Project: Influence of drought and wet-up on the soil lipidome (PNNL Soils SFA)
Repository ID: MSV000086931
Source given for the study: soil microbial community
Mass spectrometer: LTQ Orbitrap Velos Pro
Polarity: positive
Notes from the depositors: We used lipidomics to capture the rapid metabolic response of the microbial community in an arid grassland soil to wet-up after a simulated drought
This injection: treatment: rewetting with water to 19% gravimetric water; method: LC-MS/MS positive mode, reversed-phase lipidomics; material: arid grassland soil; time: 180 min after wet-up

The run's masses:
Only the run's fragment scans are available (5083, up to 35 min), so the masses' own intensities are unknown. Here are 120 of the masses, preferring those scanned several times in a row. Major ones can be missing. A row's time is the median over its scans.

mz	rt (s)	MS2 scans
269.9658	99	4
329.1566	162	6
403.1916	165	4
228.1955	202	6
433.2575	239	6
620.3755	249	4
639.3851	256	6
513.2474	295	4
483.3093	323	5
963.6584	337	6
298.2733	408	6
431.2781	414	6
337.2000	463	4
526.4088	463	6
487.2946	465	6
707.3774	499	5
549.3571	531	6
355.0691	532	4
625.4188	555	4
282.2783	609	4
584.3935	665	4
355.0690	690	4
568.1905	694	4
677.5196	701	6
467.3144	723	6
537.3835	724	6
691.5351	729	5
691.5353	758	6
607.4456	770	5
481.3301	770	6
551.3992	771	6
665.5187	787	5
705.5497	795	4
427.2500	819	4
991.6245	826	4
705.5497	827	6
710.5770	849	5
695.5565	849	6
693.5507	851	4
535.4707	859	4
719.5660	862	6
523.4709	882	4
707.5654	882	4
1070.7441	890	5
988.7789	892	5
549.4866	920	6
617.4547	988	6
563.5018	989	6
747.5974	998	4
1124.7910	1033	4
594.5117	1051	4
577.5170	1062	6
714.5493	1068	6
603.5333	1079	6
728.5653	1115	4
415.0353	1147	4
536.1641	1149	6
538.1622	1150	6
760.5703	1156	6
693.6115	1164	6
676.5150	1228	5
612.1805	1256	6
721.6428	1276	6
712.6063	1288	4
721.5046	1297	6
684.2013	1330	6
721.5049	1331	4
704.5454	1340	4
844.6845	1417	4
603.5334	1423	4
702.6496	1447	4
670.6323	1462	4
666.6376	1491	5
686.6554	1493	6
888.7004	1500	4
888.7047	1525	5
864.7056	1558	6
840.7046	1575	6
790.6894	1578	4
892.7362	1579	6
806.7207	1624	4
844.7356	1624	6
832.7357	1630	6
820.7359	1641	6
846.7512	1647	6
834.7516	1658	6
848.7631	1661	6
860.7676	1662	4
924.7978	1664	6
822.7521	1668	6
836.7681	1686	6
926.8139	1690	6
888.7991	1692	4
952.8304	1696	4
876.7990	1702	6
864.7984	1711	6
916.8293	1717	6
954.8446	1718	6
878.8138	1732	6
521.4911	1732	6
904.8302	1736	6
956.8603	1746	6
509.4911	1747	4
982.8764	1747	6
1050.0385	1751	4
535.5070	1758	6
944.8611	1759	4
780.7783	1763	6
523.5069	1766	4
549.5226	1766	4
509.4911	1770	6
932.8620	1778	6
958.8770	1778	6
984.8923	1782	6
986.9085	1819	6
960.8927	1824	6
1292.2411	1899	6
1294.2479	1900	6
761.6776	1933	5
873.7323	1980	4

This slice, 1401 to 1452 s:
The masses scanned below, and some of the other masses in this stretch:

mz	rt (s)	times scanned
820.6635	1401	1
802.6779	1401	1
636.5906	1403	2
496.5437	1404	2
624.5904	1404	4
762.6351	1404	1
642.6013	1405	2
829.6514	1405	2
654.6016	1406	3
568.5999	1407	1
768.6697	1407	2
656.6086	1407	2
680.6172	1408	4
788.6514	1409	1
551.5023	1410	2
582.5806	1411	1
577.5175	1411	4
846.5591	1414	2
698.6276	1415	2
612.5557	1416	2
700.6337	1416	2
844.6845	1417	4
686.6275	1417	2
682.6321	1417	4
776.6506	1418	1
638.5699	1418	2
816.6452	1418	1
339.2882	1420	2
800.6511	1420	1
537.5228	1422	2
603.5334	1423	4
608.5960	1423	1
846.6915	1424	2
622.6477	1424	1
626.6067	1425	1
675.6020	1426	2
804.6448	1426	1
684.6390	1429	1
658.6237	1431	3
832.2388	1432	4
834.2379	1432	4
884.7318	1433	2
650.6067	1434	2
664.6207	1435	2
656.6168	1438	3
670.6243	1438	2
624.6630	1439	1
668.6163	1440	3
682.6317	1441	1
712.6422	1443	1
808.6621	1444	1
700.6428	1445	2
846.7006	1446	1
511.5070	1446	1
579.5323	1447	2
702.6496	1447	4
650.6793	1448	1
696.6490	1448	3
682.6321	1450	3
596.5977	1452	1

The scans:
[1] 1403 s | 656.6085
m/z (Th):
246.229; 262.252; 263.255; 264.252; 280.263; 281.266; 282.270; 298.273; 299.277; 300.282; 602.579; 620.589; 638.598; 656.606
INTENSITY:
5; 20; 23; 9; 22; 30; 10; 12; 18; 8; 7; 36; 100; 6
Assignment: Tentative composition C40H80NO5+. What was isolated is the M+2 isotope of that ion.

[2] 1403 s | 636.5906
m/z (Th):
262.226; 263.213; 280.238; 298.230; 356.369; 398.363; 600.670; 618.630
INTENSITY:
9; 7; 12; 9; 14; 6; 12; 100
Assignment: The ion is C40H78NO4+. A better scan would help confirm this. Some main peaks are unassigned, so the spectrum may be mixed.

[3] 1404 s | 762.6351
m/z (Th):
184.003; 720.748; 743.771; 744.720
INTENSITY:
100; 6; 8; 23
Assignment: Tentative composition C43H89NO7P+. A better scan would help confirm this.

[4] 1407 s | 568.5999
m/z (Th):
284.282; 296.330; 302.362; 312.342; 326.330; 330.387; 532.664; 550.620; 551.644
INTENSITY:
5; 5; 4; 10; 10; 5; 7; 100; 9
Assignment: Reads as inorganic or metal-containing ion. A better scan would help confirm this. Confidence 0.76.

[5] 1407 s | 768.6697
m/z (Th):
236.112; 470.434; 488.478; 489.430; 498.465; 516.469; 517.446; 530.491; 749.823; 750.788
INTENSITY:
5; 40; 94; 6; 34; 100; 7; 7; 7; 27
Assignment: The ion is C46H90NO7+. A better scan would help confirm this.

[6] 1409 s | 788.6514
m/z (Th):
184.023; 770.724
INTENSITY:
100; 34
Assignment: Tentative composition C45H91NO7P+. A better scan would help confirm this.

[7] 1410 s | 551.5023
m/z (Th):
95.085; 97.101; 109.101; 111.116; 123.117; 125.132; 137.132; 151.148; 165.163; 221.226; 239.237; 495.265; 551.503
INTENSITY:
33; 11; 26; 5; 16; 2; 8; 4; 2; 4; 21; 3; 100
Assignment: The ion is C35H67O4+. Confidence 1.00. Likely class: Glycerolipids.
Peak assignments: 95.085 C7H11+; 97.101 C7H13+; 109.101 C8H13+; 111.116 C8H15+; 123.117 C9H15+; 125.132 C9H17+; 137.132 C10H17+; 151.148 C11H19+; 165.163 C12H21+; 221.226 C16H29+; 239.237 C16H31O+; 551.503 C35H67O4+ precursor

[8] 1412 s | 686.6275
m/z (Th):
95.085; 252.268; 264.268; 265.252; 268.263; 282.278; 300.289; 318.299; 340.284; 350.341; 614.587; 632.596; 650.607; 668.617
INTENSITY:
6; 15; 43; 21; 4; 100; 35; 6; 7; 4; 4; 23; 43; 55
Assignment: Tentatively the lipid Cer 41:0;O5 (C41H83NO6, [M+H]+). Confidence 0.78.
Peak assignments: 95.085 C7H11+; 252.268 C17H34N+; 264.268 C18H34N+; 265.252 C18H33O+; 268.263 C17H34NO+; 282.278 C18H36NO+; 300.289 C18H38NO2+; 318.299 C18H40NO3+; 340.284 C20H38NO3+; 350.341 C23H44NO+; 614.587 C41H76NO2+; 632.596 C41H78NO3+ loss of 3 H2O; 650.607 C41H80NO4+ loss of 2 H2O; 668.617 C41H82NO5+ loss of H2O

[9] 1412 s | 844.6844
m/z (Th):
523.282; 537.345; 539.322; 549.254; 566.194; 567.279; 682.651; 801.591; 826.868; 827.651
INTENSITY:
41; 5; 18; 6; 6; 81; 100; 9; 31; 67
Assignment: The ion is C48H94NO10+. A better scan would help confirm this.

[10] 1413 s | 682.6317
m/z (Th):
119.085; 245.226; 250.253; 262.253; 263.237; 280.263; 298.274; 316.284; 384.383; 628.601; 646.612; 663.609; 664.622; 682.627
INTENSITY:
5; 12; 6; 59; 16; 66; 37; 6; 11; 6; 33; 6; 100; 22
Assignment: C42H84NO5+; most likely C42H83NO5 as [M+H]+. No structure assigned. Confidence 0.99. Likely class: Sphingolipids.
Peak assignments: 119.085 C9H11+; 245.226 C18H29+; 250.253 C17H32N+; 262.253 C18H32N+; 263.237 C18H31O+; 280.263 C18H34NO+; 298.274 C18H36NO2+; 316.284 C18H38NO3+; 384.383 C24H50NO2+; 628.601 C42H78NO2+ loss of 3 H2O; 646.612 C42H80NO3+ loss of 2 H2O; 664.622 C42H82NO4+ loss of H2O; 682.627 C42H84NO5+ precursor

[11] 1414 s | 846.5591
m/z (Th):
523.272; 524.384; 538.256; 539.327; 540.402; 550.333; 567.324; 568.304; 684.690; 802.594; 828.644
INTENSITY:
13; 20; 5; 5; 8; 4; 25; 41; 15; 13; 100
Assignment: Tentative composition C53H73N4O5+. What was isolated is the M+1 isotope of that ion.

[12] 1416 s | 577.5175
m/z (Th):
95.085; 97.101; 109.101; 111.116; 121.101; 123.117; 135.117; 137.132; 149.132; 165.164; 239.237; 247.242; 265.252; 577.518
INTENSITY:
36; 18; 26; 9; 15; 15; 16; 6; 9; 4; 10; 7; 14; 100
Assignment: The ion is C37H69O4+. Confidence 1.00. Likely class: Glycerolipids.
Peak assignments: 95.085 C7H11+; 97.101 C7H13+; 109.101 C8H13+; 111.116 C8H15+; 121.101 C9H13+; 123.117 C9H15+; 135.117 C10H15+; 137.132 C10H17+; 149.132 C11H17+; 165.164 C12H21+; 239.237 C16H31O+; 247.242 C18H31+; 265.252 C18H33O+; 577.518 C37H69O4+ precursor

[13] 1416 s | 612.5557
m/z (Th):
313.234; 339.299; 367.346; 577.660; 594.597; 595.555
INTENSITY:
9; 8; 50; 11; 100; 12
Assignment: Reads as inorganic or metal-containing ion. A better scan would help confirm this. Confidence 0.78.

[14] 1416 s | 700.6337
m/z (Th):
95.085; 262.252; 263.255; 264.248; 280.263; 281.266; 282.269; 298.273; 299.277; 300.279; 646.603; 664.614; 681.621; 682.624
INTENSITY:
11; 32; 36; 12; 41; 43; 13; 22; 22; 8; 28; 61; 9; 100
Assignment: Tentative composition C42H84NO6+. What was isolated is the M+2 isotope of that ion.

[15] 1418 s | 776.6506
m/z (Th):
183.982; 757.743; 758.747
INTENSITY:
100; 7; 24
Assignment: Tentative composition C44H91NO7P+. A better scan would help confirm this. Some main peaks are unassigned, so the spectrum may be mixed.

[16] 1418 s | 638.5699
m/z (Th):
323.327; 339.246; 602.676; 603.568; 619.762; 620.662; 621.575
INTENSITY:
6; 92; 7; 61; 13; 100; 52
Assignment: Tentative composition C39H76NO5+. Some main peaks are unassigned, so the spectrum may be mixed.

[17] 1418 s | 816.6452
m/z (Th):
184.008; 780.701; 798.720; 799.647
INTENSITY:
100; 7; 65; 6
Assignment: Tentative composition C46H91NO8P+.

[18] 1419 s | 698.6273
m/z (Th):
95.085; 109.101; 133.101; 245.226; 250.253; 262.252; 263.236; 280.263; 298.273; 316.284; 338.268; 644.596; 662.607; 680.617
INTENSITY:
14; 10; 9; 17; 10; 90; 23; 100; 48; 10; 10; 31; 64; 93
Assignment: C42H84NO6+; most likely C42H83NO6 as [M+H]+. No structure assigned. Confidence 0.99. Likely class: Sphingolipids.
Peak assignments: 95.085 C7H11+; 109.101 C8H13+; 133.101 C10H13+; 245.226 C18H29+; 250.253 C17H32N+; 262.252 C18H32N+; 263.236 C18H31O+; 280.263 C18H34NO+; 298.273 C18H36NO2+; 316.284 C18H38NO3+; 338.268 C20H36NO3+; 644.596 C42H78NO3+ loss of 3 H2O; 662.607 C42H80NO4+ loss of 2 H2O; 680.617 C42H82NO5+ loss of H2O

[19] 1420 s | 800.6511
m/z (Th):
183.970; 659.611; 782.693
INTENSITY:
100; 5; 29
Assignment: Tentative composition C46H91NO7P+. A better scan would help confirm this. Some main peaks are unassigned, so the spectrum may be mixed.

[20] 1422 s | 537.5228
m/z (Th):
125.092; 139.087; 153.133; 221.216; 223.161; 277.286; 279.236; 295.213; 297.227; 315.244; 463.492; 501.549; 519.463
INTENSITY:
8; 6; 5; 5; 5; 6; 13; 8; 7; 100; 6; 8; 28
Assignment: Tentative composition C35H69O3+. A better scan would help confirm this.

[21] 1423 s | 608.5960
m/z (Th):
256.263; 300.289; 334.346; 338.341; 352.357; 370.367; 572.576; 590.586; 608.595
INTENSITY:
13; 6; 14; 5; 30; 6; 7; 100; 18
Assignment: The ion is C39H78NO3+. Confidence 1.00. Likely class: Sphingolipids.
Peak assignments: 256.263 C16H34NO+; 300.289 C18H38NO2+; 334.346 C23H44N+; 338.341 C22H44NO+; 352.357 C23H46NO+; 370.367 C23H48NO2+; 572.576 C39H74NO+ loss of 2 H2O; 590.586 C39H76NO2+ loss of H2O; 608.595 C39H78NO3+ precursor

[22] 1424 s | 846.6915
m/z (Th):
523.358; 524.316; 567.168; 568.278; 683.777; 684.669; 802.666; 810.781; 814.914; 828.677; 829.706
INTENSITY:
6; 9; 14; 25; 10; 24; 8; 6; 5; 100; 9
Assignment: Tentative composition C48H94NO10+. What was isolated is the M+2 isotope of that ion.

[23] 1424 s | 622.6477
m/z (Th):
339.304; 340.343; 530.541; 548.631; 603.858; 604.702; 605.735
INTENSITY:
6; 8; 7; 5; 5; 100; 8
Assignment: Reads as inorganic or metal-containing ion. A better scan would help confirm this. Confidence 0.78.

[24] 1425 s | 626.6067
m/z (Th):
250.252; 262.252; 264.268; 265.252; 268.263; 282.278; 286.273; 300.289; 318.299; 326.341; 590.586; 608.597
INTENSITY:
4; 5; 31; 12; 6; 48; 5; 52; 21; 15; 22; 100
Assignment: Tentatively the lipid Cer 39:0;O3 (C39H79NO4, [M+H]+). Confidence 0.61.
Peak assignments: 250.252 C17H32N+; 262.252 C18H32N+; 264.268 C18H34N+; 265.252 C18H33O+; 268.263 C17H34NO+; 282.278 C18H36NO+; 286.273 C17H36NO2+; 300.289 C18H38NO2+; 318.299 C18H40NO3+; 326.341 C21H44NO+; 590.586 C39H76NO2+ loss of 2 H2O; 608.597 C39H78NO3+ loss of H2O

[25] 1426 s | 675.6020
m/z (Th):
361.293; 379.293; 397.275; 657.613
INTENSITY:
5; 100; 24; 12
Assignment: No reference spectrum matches. Formula candidates: C42H79N2O4+, score 0.20.

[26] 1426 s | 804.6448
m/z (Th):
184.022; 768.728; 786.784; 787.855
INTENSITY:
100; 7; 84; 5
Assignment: Tentative composition C45H91NO8P+. A better scan would help confirm this.

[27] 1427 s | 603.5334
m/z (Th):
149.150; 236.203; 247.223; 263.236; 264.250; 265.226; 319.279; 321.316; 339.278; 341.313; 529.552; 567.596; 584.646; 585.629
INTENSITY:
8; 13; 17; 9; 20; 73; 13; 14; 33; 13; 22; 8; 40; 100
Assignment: The ion is C39H71O4+. A better scan would help confirm this. Some main peaks are unassigned, so the spectrum may be mixed.

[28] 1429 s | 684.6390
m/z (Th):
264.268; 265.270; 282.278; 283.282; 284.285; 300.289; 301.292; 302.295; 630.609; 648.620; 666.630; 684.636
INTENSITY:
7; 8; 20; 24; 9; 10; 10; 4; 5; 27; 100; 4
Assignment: The ion is C42H84NO5+. What was isolated is the M+2 isotope of that ion.

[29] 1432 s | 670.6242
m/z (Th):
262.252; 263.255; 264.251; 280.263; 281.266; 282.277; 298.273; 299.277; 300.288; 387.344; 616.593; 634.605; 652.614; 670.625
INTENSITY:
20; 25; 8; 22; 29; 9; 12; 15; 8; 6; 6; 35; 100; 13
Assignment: Tentative composition C41H82NO5+. What was isolated is the M+2 isotope of that ion.

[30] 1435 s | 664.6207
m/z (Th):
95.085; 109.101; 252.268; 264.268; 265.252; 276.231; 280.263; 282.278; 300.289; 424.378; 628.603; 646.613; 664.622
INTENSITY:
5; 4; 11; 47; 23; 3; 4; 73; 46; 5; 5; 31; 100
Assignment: Tentatively the lipid Cer 42:2;O3 (C42H81NO4, [M+H]+). Confidence 0.66.
Peak assignments: 95.085 C7H11+; 109.101 C8H13+; 252.268 C17H34N+; 264.268 C18H34N+; 265.252 C18H33O+; 276.231 C18H30NO+; 280.263 C18H34NO+; 282.278 C18H36NO+; 300.289 C18H38NO2+; 424.378 C26H50NO3+; 628.603 C42H78NO2+ loss of 2 H2O; 646.613 C42H80NO3+ loss of H2O; 664.622 C42H82NO4+ precursor

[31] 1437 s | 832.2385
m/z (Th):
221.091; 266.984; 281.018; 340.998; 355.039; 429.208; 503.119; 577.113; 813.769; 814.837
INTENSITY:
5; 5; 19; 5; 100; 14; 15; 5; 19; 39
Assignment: Reads as siloxane background ion. A better scan would help confirm this. Confidence 0.93.

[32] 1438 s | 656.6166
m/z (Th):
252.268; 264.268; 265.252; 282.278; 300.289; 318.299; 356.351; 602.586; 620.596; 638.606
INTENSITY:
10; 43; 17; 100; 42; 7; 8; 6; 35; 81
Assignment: Tentatively the lipid Cer 40:0;O4 (C40H81NO5, [M+H]+). Confidence 0.55.
Peak assignments: 252.268 C17H34N+; 264.268 C18H34N+; 265.252 C18H33O+; 282.278 C18H36NO+; 300.289 C18H38NO2+; 318.299 C18H40NO3+; 356.351 C22H46NO2+; 602.586 C40H76NO2+ loss of 3 H2O; 620.596 C40H78NO3+ loss of 2 H2O; 638.606 C40H80NO4+ loss of H2O

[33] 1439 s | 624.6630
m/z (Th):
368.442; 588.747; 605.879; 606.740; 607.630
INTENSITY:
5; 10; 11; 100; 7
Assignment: Reads as inorganic or metal-containing ion. A better scan would help confirm this. Confidence 0.78.

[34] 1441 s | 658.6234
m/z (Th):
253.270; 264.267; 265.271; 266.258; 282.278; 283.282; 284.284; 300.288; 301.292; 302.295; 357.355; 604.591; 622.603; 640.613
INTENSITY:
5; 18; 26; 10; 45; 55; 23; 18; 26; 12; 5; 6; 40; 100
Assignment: The ion is C40H82NO5+. What was isolated is the M+2 isotope of that ion.

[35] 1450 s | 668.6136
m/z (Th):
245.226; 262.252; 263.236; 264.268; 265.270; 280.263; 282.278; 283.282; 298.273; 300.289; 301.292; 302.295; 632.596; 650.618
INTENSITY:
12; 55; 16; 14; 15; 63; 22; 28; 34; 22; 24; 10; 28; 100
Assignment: Tentative composition C41H82NO5+. Confidence 0.80.
Peak assignments: 245.226 C18H29+; 262.252 C18H32N+; 263.236 C18H31O+; 264.268 C18H34N+; 280.263 C18H34NO+; 282.278 C18H36NO+; 298.273 C18H36NO2+; 300.289 C18H38NO2+; 632.596 C41H78NO3+ loss of 2 H2O

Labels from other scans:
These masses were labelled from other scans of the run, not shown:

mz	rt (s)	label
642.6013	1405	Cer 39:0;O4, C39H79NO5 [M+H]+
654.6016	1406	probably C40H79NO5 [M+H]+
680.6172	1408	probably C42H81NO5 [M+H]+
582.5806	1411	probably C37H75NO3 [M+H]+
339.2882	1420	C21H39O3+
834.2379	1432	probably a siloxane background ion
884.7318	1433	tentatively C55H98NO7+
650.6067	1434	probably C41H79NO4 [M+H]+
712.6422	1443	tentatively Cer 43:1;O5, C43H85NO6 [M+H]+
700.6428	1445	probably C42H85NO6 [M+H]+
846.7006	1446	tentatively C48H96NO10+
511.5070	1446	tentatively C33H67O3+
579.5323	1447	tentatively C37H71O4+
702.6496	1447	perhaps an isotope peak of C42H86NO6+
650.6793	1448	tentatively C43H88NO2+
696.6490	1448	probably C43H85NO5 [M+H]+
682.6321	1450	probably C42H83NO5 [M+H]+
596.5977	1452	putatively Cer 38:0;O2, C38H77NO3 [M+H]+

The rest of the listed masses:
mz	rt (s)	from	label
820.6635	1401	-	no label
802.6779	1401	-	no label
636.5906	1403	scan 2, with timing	probably [M+H-H2O]+ of the molecule that gives 654.6016 (C40H79NO5)
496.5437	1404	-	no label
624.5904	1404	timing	probably [M+H-H2O]+ of the molecule that gives 642.6013 (Cer 39:0;O4)
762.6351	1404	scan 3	tentatively C43H89NO7P+
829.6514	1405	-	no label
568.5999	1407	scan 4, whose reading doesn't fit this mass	no label
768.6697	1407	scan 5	probably C46H90NO7+
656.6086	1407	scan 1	perhaps an isotope peak of C40H80NO5+
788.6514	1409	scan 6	tentatively C45H91NO7P+
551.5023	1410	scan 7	C35H67O4+
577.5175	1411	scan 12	C37H69O4+
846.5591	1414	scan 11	perhaps an isotope peak of C53H73N4O5+
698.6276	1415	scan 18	probably C42H83NO6 [M+H]+
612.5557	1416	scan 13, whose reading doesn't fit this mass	no label
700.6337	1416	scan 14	perhaps an isotope peak of C42H84NO6+
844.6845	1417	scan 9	probably C48H94NO10+
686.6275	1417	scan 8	tentatively Cer 41:0;O5, C41H83NO6 [M+H]+
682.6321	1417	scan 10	probably C42H83NO5 [M+H]+
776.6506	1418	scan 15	tentatively C44H91NO7P+ (the spectrum may be mixed)
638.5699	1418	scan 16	tentatively C39H76NO5+ (the spectrum may be mixed)
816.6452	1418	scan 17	tentatively C46H91NO8P+
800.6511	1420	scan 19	tentatively C46H91NO7P+ (the spectrum may be mixed)
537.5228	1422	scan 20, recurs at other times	tentatively C35H69O3+ (perhaps background, or a peak's tail)
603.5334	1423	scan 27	probably C39H71O4+ (the spectrum may be mixed)
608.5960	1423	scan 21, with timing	probably [M+H-H2O]+ of the molecule that gives 626.6067 (tentatively Cer 39:0;O3)
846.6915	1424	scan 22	perhaps an isotope peak of C48H94NO10+
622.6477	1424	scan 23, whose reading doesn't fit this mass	no label
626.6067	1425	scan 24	tentatively Cer 39:0;O3, C39H79NO4 [M+H]+
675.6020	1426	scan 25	no label
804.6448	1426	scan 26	tentatively C45H91NO8P+
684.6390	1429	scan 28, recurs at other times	perhaps an isotope peak of C42H84NO5+ (perhaps background, or a peak's tail)
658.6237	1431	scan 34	perhaps an isotope peak of C40H82NO5+
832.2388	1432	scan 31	probably a siloxane background ion
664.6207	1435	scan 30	tentatively Cer 42:2;O3, C42H81NO4 [M+H]+
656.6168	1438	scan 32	tentatively Cer 40:0;O4, C40H81NO5 [M+H]+
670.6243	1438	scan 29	perhaps an isotope peak of C41H82NO5+
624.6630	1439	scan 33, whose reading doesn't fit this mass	no label
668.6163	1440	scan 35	tentatively C41H82NO5+
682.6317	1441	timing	probably [M+H-H2O]+ of the molecule that gives 700.6428 (C42H85NO6)
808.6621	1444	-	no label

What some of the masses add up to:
- At 1405 s, 2 masses probably come from one molecule, Cer 39:0;O4 (C39H79NO5): 642.6013 [M+H]+ and 624.5904 [M+H-H2O]+.
- At 1406 s, 2 masses probably come from one molecule, C40H79NO5: 654.6016 [M+H]+ and 636.5906 [M+H-H2O]+.
- At 1425 s, 2 masses probably come from one molecule, tentatively Cer 39:0;O3 (C39H79NO4): 626.6067 [M+H]+ and 608.5960 [M+H-H2O]+.
- At 1445 s, 2 masses probably come from one molecule, C42H85NO6: 700.6428 [M+H]+ and 682.6317 [M+H-H2O]+.